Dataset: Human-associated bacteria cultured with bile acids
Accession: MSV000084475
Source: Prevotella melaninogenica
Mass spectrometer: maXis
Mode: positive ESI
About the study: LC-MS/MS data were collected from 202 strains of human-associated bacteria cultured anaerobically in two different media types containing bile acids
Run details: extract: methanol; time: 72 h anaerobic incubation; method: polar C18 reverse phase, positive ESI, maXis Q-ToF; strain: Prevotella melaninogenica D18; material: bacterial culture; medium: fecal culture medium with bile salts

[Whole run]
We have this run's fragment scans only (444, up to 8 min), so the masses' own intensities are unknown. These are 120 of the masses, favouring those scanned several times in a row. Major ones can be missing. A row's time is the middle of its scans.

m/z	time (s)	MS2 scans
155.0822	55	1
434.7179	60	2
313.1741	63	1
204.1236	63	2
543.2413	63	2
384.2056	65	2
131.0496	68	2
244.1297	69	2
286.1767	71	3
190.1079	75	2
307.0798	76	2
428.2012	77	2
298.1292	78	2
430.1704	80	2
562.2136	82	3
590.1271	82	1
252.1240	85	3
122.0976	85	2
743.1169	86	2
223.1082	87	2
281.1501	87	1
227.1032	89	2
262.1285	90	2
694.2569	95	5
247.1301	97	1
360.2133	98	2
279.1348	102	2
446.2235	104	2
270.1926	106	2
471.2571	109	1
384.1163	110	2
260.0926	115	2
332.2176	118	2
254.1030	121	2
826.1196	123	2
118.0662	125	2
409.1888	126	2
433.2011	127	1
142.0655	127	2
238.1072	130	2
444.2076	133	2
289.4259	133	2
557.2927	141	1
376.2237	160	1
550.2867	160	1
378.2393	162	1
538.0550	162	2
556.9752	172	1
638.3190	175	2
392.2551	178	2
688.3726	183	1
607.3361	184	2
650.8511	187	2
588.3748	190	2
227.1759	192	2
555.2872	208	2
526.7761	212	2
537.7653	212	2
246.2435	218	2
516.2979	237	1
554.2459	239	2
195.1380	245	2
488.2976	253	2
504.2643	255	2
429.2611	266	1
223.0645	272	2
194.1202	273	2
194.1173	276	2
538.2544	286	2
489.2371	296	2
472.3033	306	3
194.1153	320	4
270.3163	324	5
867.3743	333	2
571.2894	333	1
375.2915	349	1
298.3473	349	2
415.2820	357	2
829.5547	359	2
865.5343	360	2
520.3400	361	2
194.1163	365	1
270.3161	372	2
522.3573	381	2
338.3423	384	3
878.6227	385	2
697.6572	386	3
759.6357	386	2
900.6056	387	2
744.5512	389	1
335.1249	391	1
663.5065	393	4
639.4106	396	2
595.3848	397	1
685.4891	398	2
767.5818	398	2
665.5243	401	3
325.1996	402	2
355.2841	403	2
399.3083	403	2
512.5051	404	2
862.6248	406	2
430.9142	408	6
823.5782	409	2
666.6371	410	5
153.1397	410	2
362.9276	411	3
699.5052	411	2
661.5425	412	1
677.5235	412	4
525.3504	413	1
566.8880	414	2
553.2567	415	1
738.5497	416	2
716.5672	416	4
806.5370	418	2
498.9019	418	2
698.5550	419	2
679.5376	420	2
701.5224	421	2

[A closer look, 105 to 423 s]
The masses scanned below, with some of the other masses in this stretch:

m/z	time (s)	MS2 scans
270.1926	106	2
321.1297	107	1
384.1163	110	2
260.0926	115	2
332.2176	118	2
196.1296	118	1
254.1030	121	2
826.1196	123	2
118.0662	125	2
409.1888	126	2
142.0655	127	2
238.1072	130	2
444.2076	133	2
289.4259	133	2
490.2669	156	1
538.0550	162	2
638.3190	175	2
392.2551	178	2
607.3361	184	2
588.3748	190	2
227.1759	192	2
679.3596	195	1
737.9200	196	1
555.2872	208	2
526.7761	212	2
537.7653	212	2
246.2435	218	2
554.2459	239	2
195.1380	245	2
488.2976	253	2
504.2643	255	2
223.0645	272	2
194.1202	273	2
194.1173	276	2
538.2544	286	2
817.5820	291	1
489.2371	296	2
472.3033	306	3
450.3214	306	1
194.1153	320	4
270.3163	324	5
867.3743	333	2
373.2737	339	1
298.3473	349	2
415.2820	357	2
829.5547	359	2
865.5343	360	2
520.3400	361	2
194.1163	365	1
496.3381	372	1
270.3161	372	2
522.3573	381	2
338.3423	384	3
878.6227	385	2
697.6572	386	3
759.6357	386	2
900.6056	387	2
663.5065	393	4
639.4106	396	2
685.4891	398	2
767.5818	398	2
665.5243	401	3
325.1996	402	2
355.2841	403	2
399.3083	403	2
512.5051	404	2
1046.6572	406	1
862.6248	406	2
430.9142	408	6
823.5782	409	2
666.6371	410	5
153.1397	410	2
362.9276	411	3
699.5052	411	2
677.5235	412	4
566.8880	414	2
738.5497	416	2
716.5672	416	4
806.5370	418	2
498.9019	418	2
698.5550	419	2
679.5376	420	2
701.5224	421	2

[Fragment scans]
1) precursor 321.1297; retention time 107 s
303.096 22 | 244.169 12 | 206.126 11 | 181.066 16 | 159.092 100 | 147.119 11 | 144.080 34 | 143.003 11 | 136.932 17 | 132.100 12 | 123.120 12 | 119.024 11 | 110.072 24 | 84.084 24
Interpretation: Formula candidates: C12H21N2O8+ 0.10. Fragments with one fitting formula: 144.080 C10H10N+.

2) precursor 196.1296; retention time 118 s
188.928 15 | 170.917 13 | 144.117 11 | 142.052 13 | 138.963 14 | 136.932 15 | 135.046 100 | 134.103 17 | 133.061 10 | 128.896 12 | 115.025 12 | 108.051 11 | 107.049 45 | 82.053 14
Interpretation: No confident match or formula.

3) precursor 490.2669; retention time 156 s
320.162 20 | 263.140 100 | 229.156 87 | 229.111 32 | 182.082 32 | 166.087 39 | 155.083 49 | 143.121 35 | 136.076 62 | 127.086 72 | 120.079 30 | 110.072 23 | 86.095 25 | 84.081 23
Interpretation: Best ion formula, uncertain: C24H36N5O6+. Confidence 0.53.
Peaks: 84.081 C5H10N+; 127.086 C6H11N2O+; 136.076 C8H10NO+; 166.087 C9H12NO2+; 229.111 C14H15NO2+•; 229.156 C14H19N3+•; 263.140 C14H19N2O3+; 320.162 C16H22N3O4+

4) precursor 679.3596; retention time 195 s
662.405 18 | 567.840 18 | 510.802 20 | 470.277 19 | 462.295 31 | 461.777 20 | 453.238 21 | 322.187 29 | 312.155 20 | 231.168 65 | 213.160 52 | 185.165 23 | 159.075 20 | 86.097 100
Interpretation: Fragments with one fitting formula: 86.097 C5H12N+.

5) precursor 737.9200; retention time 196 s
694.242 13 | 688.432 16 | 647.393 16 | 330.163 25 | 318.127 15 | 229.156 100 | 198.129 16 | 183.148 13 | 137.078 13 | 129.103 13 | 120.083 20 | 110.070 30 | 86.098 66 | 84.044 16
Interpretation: Fragments with one fitting formula: 129.103 C6H13N2O+, 84.044 C4H6NO+.

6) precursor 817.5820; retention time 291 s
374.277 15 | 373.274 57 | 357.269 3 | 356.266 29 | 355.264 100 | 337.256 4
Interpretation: The ion is C48H81O10+. Confidence 1.00.
Peaks: 355.264 C24H35O2+; 373.274 C24H37O3+

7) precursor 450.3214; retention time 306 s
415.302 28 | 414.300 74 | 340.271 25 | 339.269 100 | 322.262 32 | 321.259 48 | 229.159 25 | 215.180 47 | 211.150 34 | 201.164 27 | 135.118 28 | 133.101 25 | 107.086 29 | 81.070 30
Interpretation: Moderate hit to Glycoursodeoxycholic acid, CC(CCC(=O)NCC(=O)O)C1CCC2C3C(O)CC4CC(O)CCC4(C)C3CCC12C; C26H43NO5 as [M+H]+. The formula is firmer than the structure. Ambiguous: glycodeoxycholic acid (CC(CCC(=O)NCC(=O)O)C1CCC2C3CCC4CC(O)CCC4(C)C3CC(O)C12C) fits too. Class: Lipids and lipid-like molecules > Steroids and steroid derivatives.
Peaks: 81.070 C6H9+; 107.086 C8H11+; 133.101 C10H13+; 201.164 C15H21+; 215.180 C16H23+; 229.159 C16H21O+; 321.259 C24H33+; 339.269 C24H35O+; 414.300 C26H40NO3+

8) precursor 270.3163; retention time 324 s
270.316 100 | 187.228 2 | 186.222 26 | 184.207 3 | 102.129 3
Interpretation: The ion is C18H40N+. Confidence 1.00. Class: Organonitrogen compounds.
Peaks: 186.222 C12H28N+; 270.316 precursor

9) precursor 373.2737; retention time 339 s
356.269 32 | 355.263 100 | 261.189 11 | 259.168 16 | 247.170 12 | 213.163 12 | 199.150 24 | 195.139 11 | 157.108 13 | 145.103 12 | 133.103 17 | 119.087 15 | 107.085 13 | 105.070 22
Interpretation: The ion is C24H37O3+. Confidence 0.99. Class: Steroids and steroid derivatives.
Peaks: 105.070 C8H9+; 107.085 C8H11+; 195.139 C12H19O2+; 213.163 C16H21+; 247.170 C16H23O2+; 259.168 C17H23O2+; 355.263 C24H35O2+

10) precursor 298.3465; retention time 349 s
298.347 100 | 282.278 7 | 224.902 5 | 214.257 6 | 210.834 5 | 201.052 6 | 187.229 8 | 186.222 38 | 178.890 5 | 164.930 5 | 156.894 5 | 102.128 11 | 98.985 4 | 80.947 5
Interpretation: The ion is C20H44N+.

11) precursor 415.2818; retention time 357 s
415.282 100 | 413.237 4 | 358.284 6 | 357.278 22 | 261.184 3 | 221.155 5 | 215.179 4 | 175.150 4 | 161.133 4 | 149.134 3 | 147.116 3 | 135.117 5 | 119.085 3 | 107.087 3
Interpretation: The ion is C24H40NaO4+. Confidence 1.00. Class: Steroids and steroid derivatives.
Peaks: 119.085 C9H11+; 135.117 C10H15+; 161.133 C12H17+; 215.179 C16H23+; 221.155 C14H21O2+; 261.184 C17H25O2+; 415.282 precursor

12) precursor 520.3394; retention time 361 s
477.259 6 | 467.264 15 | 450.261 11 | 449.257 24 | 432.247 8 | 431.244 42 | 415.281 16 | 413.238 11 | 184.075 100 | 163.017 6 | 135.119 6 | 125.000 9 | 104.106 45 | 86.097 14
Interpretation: Likely formula C26H50NO7P ([M+H]+, ion C26H51NO7P+). Confidence 0.92. Class: Glycerophospholipids.
Peaks: 86.097 C5H12N+; 104.106 C5H14NO+; 125.000 C2H6O4P+; 184.075 C12H10NO+; 415.281 C19H44O7P+; 431.244 C21H38NO6P+•

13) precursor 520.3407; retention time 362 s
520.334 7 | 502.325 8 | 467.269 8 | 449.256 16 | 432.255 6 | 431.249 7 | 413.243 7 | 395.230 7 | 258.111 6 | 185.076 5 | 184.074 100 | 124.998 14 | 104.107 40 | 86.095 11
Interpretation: Level 3: LPC 18:2 | C26H50NO7P | [M+H]+. The chain is known only by its carbons and double bonds.
Peaks: 104.107 C5H14NO+; 184.074 C5H15NO4P+; 520.334 precursor

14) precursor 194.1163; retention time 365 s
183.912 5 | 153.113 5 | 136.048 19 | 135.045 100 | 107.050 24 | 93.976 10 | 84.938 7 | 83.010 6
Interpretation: The ion is C11H16NO2+. Confidence 0.99.
Peaks: 107.050 C7H7O+; 135.045 C8H7O2+

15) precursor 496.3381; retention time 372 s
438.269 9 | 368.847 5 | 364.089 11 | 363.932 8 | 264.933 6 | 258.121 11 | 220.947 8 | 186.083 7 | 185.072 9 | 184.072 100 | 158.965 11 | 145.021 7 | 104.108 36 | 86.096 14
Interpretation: lysophosphatidylcholine; LPC 16:0; C24H50NO7P; [M+H]+. The spectrum gives chain length, not branching or attachment site.
Peaks: 86.096 C5H12N+

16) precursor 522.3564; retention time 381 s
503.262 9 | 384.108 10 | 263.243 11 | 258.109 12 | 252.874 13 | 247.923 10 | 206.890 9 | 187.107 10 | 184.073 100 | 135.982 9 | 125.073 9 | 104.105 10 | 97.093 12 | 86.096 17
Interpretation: The ion is C26H53NO7P+. Confidence 0.99. Class: Glycerophospholipids.
Peaks: 86.096 C5H12N+; 184.073 C5H15NO4P+; 258.109 C8H21NO6P+

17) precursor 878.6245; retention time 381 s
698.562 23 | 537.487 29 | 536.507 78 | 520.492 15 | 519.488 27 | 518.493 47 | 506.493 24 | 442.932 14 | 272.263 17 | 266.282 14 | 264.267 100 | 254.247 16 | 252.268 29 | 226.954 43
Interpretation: Best ion formula, uncertain: C46H88NO14+. This scan alone may not settle the call.

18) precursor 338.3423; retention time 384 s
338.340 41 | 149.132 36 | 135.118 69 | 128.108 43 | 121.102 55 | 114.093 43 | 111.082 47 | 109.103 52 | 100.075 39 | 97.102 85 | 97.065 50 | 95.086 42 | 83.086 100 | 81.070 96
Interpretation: Likely formula C22H43NO ([M+H]+, ion C22H44NO+). Confidence 0.95.
Peaks: 81.070 C6H9+; 83.086 C6H11+; 95.086 C7H11+; 97.065 C6H9O+; 97.102 C7H13+; 100.075 C5H10NO+; 121.102 C9H13+; 149.132 C11H17+; 338.340 precursor

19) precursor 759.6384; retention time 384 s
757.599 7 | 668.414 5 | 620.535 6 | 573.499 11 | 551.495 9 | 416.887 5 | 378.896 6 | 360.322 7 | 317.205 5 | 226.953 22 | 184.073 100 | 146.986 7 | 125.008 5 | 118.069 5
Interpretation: Likely formula C43H87N2O6P ([M+H]+, ion C43H88N2O6P+). Confidence 0.76. Class: Sphingolipids.
Peaks: 184.073 C5H15NO4P+; 573.499 C34H70O4P+; 620.535 C35H75NO5P+

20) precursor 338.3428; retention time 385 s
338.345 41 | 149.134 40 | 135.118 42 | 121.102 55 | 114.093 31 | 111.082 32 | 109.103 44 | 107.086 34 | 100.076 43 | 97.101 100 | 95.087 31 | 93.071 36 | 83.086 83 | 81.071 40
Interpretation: The ion is C22H44NO+. This scan alone may not settle the call.

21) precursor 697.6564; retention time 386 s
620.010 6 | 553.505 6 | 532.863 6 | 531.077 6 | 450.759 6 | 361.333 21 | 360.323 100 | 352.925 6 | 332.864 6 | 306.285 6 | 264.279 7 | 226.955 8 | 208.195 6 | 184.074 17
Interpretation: Elutes with scan 18, and together they fit one molecule, C22H43NO, as [M+H]+ there and [2M+Na]+ here. That would make the ion C44H86N2NaO2+.
Peaks: 360.323 C22H43NNaO+; 553.505 C35H66N2NaO+

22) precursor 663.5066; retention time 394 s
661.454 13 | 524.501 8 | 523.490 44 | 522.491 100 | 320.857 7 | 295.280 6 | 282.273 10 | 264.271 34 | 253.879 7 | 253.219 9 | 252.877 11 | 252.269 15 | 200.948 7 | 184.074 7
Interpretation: Best ion formula, uncertain: C35H72N2O7P+. Confidence 0.52.
Peaks: 184.074 C5H15NO4P+; 252.269 C17H34N+; 522.491 C33H64NO3+; 524.501 C33H66NO3+

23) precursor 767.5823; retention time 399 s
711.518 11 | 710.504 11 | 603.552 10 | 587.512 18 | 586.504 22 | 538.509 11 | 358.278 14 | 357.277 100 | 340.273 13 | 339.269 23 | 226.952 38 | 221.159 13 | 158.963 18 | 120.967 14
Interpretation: Best ion formula, uncertain: C48H79O7+.

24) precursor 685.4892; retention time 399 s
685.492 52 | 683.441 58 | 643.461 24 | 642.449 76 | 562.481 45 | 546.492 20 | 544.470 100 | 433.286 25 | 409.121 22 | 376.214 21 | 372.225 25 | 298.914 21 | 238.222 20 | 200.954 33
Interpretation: Losses from the precursor: C2H8NO4P to 544.470.

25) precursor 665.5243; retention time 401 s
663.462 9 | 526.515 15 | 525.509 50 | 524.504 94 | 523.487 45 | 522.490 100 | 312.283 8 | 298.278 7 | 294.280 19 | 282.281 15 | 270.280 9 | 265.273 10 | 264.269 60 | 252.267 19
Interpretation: Tentatively the lipid PE-Cer 33:0;O3 (C35H73N2O7P, [M+H]+). Confidence 0.54.
Peaks: 264.269 C18H34N+; 270.280 C17H36NO+; 294.280 C19H36NO+; 522.490 C33H64NO3+; 524.504 C33H66NO3+

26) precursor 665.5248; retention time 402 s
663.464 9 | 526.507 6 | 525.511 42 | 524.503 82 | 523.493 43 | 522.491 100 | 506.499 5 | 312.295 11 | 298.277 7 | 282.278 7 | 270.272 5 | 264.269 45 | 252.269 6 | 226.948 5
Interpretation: Tentatively the lipid PE-Cer 33:0;O3 (C35H73N2O7P, [M+H]+). Confidence 0.54.
Peaks: 252.269 C17H34N+; 264.269 C18H34N+; 282.278 C18H36NO+; 522.491 C33H64NO3+; 524.503 C33H66NO3+

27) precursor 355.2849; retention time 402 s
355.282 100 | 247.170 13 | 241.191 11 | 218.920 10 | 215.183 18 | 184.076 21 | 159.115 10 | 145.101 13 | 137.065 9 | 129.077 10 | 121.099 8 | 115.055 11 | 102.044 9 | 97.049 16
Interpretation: Fragments with one fitting formula: 145.101 C11H13+, 115.055 C9H7+.

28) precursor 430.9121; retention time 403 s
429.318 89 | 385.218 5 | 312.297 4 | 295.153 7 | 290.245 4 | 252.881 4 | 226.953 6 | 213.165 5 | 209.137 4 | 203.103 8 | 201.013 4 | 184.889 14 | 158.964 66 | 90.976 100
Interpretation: Reads as salt cluster ion. Confidence 0.80.

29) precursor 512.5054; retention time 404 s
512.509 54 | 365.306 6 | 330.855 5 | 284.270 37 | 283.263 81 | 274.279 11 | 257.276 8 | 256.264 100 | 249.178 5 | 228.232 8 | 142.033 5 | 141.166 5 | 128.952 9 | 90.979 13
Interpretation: Formula candidates: C32H66NO3+ 0.66. Top candidate: [M+H]+ of C32H65NO3. Assuming C32H66NO3+: assigned ions: 283.263 C18H35O2+, 256.264 C16H34NO+, 228.232 C14H30NO+.

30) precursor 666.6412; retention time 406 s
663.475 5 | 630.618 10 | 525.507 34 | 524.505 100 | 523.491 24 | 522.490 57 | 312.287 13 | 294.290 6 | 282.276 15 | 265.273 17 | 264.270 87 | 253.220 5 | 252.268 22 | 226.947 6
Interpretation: Likely the lipid Cer 42:1;O3 (C42H83NO4, [M+H]+). Confidence 0.87.
Peaks: 252.268 C17H34N+; 264.270 C18H34N+; 522.490 C33H64NO3+; 524.505 C33H66NO3+; 630.618 C42H80NO2+

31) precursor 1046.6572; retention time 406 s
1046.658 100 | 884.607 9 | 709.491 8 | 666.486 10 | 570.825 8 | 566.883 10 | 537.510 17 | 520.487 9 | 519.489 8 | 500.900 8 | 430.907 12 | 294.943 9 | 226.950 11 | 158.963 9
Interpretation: Best ion formula, uncertain: C52H97NNaO18+. Another ion of the same compound would help confirm this.

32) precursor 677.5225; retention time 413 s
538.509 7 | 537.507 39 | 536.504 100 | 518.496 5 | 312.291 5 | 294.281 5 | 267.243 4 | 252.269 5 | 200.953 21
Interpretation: Reads as inorganic or metal-containing ion. Confidence 0.80.

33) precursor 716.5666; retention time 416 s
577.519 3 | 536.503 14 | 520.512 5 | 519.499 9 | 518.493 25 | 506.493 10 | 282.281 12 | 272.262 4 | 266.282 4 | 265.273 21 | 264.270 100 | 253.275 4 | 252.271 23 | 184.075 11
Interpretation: Likely formula C40H77NO9 ([M+H]+, ion C40H78NO9+). Confidence 0.99. Class: Sphingolipids.
Peaks: 184.075 C12H10NO+; 264.270 C18H34N+; 506.493 C33H64NO2+; 518.493 C34H64NO2+; 520.512 C34H66NO2+; 536.503 C34H66NO3+

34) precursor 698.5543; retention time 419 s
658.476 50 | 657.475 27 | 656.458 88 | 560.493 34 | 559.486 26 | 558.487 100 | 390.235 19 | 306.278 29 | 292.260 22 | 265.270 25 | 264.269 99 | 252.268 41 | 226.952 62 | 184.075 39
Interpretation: hexosylceramide; HexCer 18:1;O2/16:1; C40H75NO8; [M+H]+.
Peaks: 252.268 C17H34N+; 264.269 C18H34N+; 306.278 C20H36NO+

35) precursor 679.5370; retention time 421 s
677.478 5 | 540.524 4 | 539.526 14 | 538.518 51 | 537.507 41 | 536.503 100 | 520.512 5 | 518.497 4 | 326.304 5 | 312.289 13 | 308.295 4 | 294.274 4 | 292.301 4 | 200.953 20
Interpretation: [M+H]+ of PE-Cer 34:0;O3, C36H75N2O7P. Confidence 0.93.
Peaks: 292.301 C20H38N+; 308.295 C20H38NO+; 312.289 C19H38NO2+; 326.304 C20H40NO2+; 520.512 C34H66NO2+; 536.503 C34H66NO3+; 538.518 C34H68NO3+

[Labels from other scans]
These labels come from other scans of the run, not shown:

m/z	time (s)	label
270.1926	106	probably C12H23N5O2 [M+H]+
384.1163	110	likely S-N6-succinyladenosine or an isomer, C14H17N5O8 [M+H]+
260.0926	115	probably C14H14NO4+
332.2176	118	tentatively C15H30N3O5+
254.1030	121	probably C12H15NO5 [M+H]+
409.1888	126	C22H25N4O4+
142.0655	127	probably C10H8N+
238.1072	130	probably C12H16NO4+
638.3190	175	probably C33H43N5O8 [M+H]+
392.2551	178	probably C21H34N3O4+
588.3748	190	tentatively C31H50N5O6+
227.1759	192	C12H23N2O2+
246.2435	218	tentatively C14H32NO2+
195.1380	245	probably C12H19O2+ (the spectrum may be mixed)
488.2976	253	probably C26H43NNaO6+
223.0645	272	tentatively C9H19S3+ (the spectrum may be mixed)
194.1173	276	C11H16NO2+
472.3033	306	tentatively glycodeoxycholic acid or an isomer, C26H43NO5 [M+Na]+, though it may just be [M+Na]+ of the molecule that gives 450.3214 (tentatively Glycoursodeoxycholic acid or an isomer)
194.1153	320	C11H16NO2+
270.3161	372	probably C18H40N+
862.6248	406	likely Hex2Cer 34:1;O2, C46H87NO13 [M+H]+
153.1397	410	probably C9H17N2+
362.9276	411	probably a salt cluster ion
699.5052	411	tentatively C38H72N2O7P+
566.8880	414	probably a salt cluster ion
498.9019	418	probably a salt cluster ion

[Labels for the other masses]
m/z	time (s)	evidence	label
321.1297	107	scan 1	not assigned
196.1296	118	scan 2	not assigned
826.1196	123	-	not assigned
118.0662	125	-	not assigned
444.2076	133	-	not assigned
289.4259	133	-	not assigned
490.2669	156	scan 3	tentatively C24H36N5O6+
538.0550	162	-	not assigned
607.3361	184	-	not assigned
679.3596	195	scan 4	not assigned
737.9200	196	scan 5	not assigned
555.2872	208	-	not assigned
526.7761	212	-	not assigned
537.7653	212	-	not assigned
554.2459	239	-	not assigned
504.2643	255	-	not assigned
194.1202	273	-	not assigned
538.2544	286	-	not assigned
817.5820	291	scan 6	C48H81O10+
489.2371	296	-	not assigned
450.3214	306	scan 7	tentatively Glycoursodeoxycholic acid or an isomer, C26H43NO5 [M+H]+
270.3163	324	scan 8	C18H40N+
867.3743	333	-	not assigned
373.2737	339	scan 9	C24H37O3+
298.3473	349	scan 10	probably C20H44N+
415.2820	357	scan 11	C24H40NaO4+
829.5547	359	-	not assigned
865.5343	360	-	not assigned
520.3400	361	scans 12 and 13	LPC 18:2, C26H50NO7P [M+H]+
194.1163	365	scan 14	C11H16NO2+
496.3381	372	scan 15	LPC 16:0, C24H50NO7P [M+H]+
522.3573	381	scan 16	C26H53NO7P+
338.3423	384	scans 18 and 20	probably C22H43NO [M+H]+
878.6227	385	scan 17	tentatively C46H88NO14+
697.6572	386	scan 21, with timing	probably [2M+Na]+ of the molecule that gives 338.3423 (C22H43NO)
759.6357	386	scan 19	probably C43H87N2O6P [M+H]+
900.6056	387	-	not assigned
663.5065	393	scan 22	tentatively C35H72N2O7P+
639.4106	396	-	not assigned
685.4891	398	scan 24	not assigned
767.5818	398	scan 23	tentatively C48H79O7+
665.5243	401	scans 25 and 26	tentatively PE-Cer 33:0;O3, C35H73N2O7P [M+H]+
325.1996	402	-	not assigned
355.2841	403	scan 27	not assigned
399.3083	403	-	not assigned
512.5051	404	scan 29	not assigned
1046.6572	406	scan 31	tentatively C52H97NNaO18+
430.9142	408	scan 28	probably a salt cluster ion
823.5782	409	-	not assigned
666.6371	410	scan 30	likely Cer 42:1;O3, C42H83NO4 [M+H]+
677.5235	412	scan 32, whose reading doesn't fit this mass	not assigned
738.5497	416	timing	probably [M+Na]+ of the molecule that gives 716.5672 (C40H77NO9)
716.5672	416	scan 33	probably C40H77NO9 [M+H]+
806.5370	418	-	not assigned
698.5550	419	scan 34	HexCer 18:1;O2/16:1, C40H75NO8 [M+H]+
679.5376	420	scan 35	PE-Cer 34:0;O3, C36H75N2O7P [M+H]+
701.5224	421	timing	probably [M+Na]+ of the molecule that gives 679.5376 (PE-Cer 34:0;O3)

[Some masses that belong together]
- At 384 s, 2 masses probably come from one molecule, C22H43NO: 338.3423 [M+H]+ and 697.6572 [2M+Na]+.
- At 416 s, 2 masses probably come from one molecule, C40H77NO9: 716.5672 [M+H]+ and 738.5497 [M+Na]+.
- At 420 s, 2 masses probably come from one molecule, PE-Cer 34:0;O3 (C36H75N2O7P): 679.5376 [M+H]+ and 701.5224 [M+Na]+.